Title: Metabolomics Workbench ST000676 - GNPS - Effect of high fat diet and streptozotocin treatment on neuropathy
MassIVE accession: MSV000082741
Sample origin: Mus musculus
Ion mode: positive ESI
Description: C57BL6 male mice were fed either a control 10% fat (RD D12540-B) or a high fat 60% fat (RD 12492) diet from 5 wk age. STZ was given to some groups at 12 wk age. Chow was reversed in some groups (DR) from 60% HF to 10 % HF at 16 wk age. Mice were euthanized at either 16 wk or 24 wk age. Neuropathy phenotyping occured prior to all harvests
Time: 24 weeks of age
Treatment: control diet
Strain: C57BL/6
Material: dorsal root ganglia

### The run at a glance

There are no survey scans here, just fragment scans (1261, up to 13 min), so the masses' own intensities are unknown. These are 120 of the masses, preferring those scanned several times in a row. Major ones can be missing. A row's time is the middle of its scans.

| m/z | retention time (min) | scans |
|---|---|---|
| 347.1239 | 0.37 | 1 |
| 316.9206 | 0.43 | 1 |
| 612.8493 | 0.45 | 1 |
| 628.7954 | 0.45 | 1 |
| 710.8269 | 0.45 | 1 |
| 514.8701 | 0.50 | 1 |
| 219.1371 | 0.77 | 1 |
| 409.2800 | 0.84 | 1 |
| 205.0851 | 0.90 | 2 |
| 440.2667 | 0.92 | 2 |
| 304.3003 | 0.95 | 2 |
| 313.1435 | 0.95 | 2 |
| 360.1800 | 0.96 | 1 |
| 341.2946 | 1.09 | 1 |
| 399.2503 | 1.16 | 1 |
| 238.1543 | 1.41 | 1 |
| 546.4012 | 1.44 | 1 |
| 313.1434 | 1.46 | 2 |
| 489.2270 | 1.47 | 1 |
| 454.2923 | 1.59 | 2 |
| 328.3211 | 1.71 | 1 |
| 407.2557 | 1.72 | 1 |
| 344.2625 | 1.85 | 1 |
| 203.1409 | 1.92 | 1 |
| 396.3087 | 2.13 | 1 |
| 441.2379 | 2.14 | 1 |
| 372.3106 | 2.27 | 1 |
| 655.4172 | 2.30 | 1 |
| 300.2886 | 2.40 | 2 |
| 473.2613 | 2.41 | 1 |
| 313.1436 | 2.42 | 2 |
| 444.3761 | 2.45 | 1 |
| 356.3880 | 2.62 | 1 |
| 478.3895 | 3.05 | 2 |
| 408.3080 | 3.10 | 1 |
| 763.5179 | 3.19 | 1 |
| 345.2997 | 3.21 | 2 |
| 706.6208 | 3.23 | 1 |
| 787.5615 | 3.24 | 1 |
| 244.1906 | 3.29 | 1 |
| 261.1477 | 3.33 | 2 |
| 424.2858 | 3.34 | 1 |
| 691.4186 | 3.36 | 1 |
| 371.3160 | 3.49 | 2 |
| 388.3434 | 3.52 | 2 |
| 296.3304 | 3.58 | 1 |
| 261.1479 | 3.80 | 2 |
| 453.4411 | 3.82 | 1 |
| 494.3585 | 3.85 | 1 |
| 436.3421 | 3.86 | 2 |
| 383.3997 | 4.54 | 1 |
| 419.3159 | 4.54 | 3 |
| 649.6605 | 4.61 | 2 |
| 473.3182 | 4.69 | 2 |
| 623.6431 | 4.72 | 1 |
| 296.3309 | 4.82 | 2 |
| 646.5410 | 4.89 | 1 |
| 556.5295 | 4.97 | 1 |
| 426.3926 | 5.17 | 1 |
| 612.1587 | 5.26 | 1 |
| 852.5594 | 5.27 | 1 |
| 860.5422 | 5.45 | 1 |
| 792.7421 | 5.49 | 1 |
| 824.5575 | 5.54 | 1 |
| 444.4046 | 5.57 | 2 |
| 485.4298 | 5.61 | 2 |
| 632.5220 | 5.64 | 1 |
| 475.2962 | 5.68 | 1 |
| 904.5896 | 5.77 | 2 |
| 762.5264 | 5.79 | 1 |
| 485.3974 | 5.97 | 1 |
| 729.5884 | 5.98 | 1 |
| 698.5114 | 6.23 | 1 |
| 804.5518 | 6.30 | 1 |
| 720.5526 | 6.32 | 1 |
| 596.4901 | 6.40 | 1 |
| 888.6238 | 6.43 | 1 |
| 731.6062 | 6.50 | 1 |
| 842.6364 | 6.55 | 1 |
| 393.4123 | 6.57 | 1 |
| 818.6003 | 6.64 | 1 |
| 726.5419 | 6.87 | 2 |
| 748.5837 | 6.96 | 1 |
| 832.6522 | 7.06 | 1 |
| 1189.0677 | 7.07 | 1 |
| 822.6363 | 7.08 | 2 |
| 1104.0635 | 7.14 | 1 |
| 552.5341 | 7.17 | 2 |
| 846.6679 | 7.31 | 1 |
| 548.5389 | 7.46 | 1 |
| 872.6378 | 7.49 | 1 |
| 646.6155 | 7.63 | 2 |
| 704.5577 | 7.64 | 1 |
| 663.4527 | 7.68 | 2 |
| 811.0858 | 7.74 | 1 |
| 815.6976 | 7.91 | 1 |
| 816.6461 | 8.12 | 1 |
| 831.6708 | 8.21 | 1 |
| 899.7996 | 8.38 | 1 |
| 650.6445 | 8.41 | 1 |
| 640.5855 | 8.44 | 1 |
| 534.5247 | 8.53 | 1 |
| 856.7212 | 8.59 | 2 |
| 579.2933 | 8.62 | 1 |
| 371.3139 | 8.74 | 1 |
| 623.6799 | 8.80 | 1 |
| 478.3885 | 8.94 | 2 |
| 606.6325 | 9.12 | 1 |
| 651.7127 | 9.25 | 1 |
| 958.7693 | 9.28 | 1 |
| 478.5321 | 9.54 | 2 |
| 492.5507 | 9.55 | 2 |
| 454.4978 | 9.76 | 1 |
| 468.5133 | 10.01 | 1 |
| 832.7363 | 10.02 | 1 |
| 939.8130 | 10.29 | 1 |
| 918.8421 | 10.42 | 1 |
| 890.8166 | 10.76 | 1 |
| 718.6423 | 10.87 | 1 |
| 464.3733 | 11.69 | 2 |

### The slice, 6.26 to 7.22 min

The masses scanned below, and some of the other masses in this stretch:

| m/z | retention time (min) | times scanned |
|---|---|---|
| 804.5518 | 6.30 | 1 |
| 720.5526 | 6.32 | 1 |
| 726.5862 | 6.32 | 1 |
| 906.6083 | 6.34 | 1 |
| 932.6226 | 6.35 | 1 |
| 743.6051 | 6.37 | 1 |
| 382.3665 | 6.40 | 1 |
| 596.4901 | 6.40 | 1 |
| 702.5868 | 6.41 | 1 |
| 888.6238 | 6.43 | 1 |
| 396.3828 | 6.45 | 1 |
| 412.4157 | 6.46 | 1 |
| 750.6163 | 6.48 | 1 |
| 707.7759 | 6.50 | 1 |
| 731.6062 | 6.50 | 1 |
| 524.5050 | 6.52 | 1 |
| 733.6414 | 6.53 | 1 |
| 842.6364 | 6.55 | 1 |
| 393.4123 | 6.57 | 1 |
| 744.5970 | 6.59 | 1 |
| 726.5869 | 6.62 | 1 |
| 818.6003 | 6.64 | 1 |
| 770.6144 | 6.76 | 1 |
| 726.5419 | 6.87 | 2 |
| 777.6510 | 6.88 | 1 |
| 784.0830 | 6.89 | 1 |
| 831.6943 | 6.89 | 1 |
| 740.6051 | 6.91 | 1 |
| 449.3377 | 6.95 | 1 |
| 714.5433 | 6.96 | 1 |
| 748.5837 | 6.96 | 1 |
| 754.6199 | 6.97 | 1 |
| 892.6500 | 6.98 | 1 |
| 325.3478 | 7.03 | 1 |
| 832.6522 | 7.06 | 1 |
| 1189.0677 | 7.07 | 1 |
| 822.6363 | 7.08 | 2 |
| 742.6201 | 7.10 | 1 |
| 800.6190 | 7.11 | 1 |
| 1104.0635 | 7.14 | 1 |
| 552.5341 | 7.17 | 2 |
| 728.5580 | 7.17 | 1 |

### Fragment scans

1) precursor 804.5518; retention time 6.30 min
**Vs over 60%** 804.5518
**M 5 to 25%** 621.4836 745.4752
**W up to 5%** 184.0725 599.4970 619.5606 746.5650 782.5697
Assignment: C44H80NNaO8P+; most likely C44H80NO8P as [M+Na]+. No structure assigned. Estimated probability 0.74. Class: Glycerophospholipids.
Peaks: 745.4752 C41H71NaO8P+ (loss of C3H9N); 804.5518 C44H80NNaO8P+ (precursor)

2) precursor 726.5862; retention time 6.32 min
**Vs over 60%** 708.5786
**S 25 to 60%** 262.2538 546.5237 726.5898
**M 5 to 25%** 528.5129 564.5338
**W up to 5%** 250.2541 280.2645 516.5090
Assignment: Tentatively the lipid HexCer 36:2;O2 (C42H79NO8, [M+H]+). Estimated probability 0.63.
Peaks: 262.2538 C18H32N+; 528.5129 C36H66NO+; 546.5237 C36H68NO2+; 564.5338 C36H70NO3+; 708.5786 C42H78NO7+ (loss of H2O); 726.5898 C42H80NO8+ (precursor)

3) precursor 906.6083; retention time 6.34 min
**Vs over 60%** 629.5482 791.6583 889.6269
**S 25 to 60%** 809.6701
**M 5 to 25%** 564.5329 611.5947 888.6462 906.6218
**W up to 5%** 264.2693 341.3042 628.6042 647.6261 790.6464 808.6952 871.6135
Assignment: phosphatidylinositol; PI 38:3; C47H85O13P; [M+NH4]+.
Peaks: 264.2693 C18H34N+; 564.5329 C36H70NO3+; 611.5947 C39H79O4+; 629.5482 C41H73O4+

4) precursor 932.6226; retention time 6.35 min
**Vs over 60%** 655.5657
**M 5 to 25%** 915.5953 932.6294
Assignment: C49H91NO13P+; most likely C49H87O13P as [M+NH4]+. No structure assigned. Estimated probability 1.00. Class: Glycerophospholipids.
Peaks: 655.5657 C43H75O4+; 915.5953 C49H88O13P+ (loss of NH3); 932.6294 C49H91NO13P+ (precursor)

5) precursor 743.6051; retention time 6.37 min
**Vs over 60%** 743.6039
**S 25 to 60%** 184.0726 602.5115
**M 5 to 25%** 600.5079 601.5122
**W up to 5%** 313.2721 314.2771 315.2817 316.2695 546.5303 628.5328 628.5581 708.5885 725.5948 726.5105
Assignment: Level 3: SM 37:2;O2 | C42H83N2O6P | [M+H]+. Sum composition; the individual chains are not resolved.
Peaks: 184.0726 C5H15NO4P+; 725.5948 C42H82N2O5P+ (loss of H2O); 743.6039 C42H84N2O6P+ (precursor)

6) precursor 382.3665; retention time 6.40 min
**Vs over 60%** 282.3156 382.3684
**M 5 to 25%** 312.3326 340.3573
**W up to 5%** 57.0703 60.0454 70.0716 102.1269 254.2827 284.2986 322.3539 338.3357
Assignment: C24H48NO2+; most likely C24H47NO2 as [M+H]+. No structure assigned. Estimated probability 0.72.
Peaks: 282.3156 C19H40N+; 340.3573 C22H46NO+ (loss of C2H2O); 382.3684 C24H48NO2+ (precursor)

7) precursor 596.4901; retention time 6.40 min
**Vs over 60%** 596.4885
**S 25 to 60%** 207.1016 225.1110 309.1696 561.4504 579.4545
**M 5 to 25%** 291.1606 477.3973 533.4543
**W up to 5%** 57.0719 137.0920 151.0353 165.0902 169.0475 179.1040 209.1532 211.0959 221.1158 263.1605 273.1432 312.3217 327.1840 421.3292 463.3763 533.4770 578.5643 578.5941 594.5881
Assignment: Best ion formula, uncertain: C35H66NO6+. Estimated probability 0.66.
Peaks: 165.0902 C10H13O2+; 207.1016 C12H15O3+; 221.1158 C13H17O3+; 225.1110 C12H17O4+; 291.1606 C17H23O4+; 309.1696 C17H25O5+; 421.3292 C26H45O4+; 463.3763 C29H51O4+; 477.3973 C33H51NO+•; 533.4543 C34H61O4+ (loss of CH5NO2); 561.4504 C35H61O5+ (loss of H2O + NH3); 596.4885 C35H66NO6+ (precursor)

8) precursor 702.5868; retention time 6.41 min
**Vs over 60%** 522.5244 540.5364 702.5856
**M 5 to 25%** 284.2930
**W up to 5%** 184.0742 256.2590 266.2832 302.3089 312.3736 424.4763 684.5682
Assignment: Level 3: C40H79NO8 | [M+H]+ | HexCer 34:0;O2 or isomer. Only the total of carbons and double bonds is known. Belongs to hexosylceramide.
Peaks: 266.2832 C18H36N+; 284.2930 C18H38NO+; 522.5244 C34H68NO2+; 540.5364 C34H70NO3+; 702.5856 C40H80NO8+ (precursor)

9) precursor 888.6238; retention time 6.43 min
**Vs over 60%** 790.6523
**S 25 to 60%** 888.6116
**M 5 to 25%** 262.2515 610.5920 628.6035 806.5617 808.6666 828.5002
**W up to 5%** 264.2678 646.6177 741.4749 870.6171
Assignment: Tentatively the lipid SHexCer 42:3;O2 (C48H89NO11S, [M+H]+). Estimated probability 0.99.
Peaks: 262.2515 C18H32N+; 790.6523 C48H88NO7+ (loss of H2O4S); 806.5617 C46H80NO8S+; 808.6666 C48H90NO8+ (loss of SO3)

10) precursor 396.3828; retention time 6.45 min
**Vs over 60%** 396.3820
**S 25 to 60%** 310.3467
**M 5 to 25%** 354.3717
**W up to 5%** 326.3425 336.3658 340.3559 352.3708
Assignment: Composition C25H50NO2+; not identified further. Estimated probability 0.96.
Peaks: 310.3467 C21H44N+ (loss of C4H6O2); 340.3559 C22H46NO+ (loss of C3H4O); 354.3717 C23H48NO+ (loss of C2H2O); 396.3820 C25H50NO2+ (precursor)

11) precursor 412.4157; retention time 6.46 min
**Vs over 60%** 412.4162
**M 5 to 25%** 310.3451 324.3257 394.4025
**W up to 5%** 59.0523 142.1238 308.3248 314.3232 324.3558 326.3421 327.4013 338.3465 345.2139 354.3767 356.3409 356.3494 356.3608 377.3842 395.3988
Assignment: Best ion formula, uncertain: C26H54NO2+. A better scan would help confirm this. Estimated probability 0.81.
Peaks: 310.3451 C21H44N+; 324.3257 C21H42NO+ (loss of C5H12O); 326.3421 C21H44NO+ (loss of C5H10O); 394.4025 C26H52NO+ (loss of H2O); 412.4162 C26H54NO2+ (precursor)

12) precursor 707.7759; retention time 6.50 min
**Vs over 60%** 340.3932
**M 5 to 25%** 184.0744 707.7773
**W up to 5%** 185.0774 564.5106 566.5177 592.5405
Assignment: Formula candidates: C47H99N2O+ 0.21.

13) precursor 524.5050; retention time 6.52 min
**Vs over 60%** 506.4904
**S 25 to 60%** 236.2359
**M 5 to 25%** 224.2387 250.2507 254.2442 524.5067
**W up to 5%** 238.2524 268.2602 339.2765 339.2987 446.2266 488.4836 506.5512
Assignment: Likely the lipid Cer 33:1;O2 (C33H65NO3, [M+H]+). Estimated probability 0.79.
Peaks: 236.2359 C16H30N+; 488.4836 C33H62NO+ (loss of 2 H2O); 506.4904 C33H64NO2+ (loss of H2O); 524.5067 C33H66NO3+ (precursor)

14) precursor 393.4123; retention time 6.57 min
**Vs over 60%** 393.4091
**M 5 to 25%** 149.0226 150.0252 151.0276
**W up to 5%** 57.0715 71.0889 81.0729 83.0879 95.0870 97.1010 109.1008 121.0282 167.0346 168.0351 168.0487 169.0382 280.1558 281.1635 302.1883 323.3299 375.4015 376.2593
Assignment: Neutral losses: H2O to 375.4015. Fragments with one fitting formula: 109.1008 C8H13+, 97.1010 C7H13+.

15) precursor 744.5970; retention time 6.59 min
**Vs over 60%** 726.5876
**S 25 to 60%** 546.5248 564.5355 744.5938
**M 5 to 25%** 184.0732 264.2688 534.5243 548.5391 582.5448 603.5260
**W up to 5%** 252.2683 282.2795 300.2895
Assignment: Tentatively the lipid HexCer 36:1;O3 (C42H81NO9, [M+H]+). Estimated probability 0.54.
Peaks: 252.2683 C17H34N+; 264.2688 C18H34N+; 534.5243 C35H68NO2+; 546.5248 C36H68NO2+; 548.5391 C36H70NO2+; 564.5355 C36H70NO3+; 582.5448 C36H72NO4+; 726.5876 C42H80NO8+ (loss of H2O); 744.5938 C42H82NO9+ (precursor)

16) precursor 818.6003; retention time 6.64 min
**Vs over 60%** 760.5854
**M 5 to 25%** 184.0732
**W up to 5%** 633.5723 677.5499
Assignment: Best ion formula, uncertain: C48H85NO7P+. A better scan would help confirm this. Much of the strong signal is not assigned to this ion.

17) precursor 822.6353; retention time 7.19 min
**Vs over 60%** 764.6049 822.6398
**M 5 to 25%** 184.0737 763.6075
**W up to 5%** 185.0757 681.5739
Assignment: Likely the lipid PC O-40:5 (C48H88NO7P, [M+H]+). Estimated probability 0.77.
Peaks: 184.0737 C5H15NO4P+; 764.6049 C46H85O6P+•; 822.6398 C48H89NO7P+ (precursor)

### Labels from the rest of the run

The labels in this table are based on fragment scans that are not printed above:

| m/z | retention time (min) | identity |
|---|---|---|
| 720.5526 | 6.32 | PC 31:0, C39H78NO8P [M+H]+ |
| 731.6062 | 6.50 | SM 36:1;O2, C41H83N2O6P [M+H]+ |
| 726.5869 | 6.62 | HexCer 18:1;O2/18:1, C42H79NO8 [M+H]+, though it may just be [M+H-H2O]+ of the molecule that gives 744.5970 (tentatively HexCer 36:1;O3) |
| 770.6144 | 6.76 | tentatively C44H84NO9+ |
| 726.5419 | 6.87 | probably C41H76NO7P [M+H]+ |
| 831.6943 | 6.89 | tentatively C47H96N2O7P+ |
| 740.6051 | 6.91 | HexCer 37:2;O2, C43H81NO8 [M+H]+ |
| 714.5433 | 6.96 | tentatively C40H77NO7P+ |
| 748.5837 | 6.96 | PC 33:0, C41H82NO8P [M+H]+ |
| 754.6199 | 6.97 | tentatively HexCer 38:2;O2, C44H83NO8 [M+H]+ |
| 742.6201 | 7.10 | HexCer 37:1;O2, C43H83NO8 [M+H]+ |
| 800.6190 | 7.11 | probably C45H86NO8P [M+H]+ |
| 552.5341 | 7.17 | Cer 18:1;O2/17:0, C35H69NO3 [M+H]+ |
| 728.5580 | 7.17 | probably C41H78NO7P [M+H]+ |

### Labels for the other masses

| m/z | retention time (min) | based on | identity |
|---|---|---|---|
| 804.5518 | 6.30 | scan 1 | probably C44H80NO8P [M+Na]+ |
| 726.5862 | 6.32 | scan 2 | tentatively HexCer 36:2;O2, C42H79NO8 [M+H]+ |
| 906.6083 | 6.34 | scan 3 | PI 38:3, C47H85O13P [M+NH4]+ |
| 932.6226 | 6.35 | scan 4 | probably C49H87O13P [M+NH4]+ |
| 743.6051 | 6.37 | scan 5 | SM 37:2;O2, C42H83N2O6P [M+H]+ |
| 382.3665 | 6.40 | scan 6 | probably C24H47NO2 [M+H]+ |
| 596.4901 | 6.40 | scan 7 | tentatively C35H66NO6+ |
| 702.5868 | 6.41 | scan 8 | tentatively HexCer 34:0;O2 or an isomer, C40H79NO8 [M+H]+ |
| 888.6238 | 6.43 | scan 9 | tentatively SHexCer 42:3;O2, C48H89NO11S [M+H]+ |
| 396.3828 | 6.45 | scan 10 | C25H50NO2+ |
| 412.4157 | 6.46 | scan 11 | tentatively C26H54NO2+ |
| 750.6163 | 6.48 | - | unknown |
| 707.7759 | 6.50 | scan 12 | unknown |
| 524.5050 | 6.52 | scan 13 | likely Cer 33:1;O2, C33H65NO3 [M+H]+ |
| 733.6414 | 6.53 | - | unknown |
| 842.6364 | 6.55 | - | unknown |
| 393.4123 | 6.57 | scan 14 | unknown |
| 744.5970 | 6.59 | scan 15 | tentatively HexCer 36:1;O3, C42H81NO9 [M+H]+ |
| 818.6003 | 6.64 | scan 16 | tentatively C48H85NO7P+ (the spectrum may be mixed) |
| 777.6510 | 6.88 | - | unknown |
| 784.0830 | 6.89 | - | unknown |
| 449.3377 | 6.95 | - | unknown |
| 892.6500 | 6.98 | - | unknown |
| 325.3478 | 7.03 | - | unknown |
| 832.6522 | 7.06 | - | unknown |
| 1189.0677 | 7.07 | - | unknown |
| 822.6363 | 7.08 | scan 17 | likely PC O-40:5, C48H88NO7P [M+H]+ |
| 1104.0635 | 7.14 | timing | probably [2M+H]+ of the molecule that gives 552.5341 (Cer 18:1;O2/17:0) |

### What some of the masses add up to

- At 7.17 min, 2 masses probably come from one molecule, Cer 18:1;O2/17:0 (C35H69NO3): 552.5341 [M+H]+ and 1104.0635 [2M+H]+.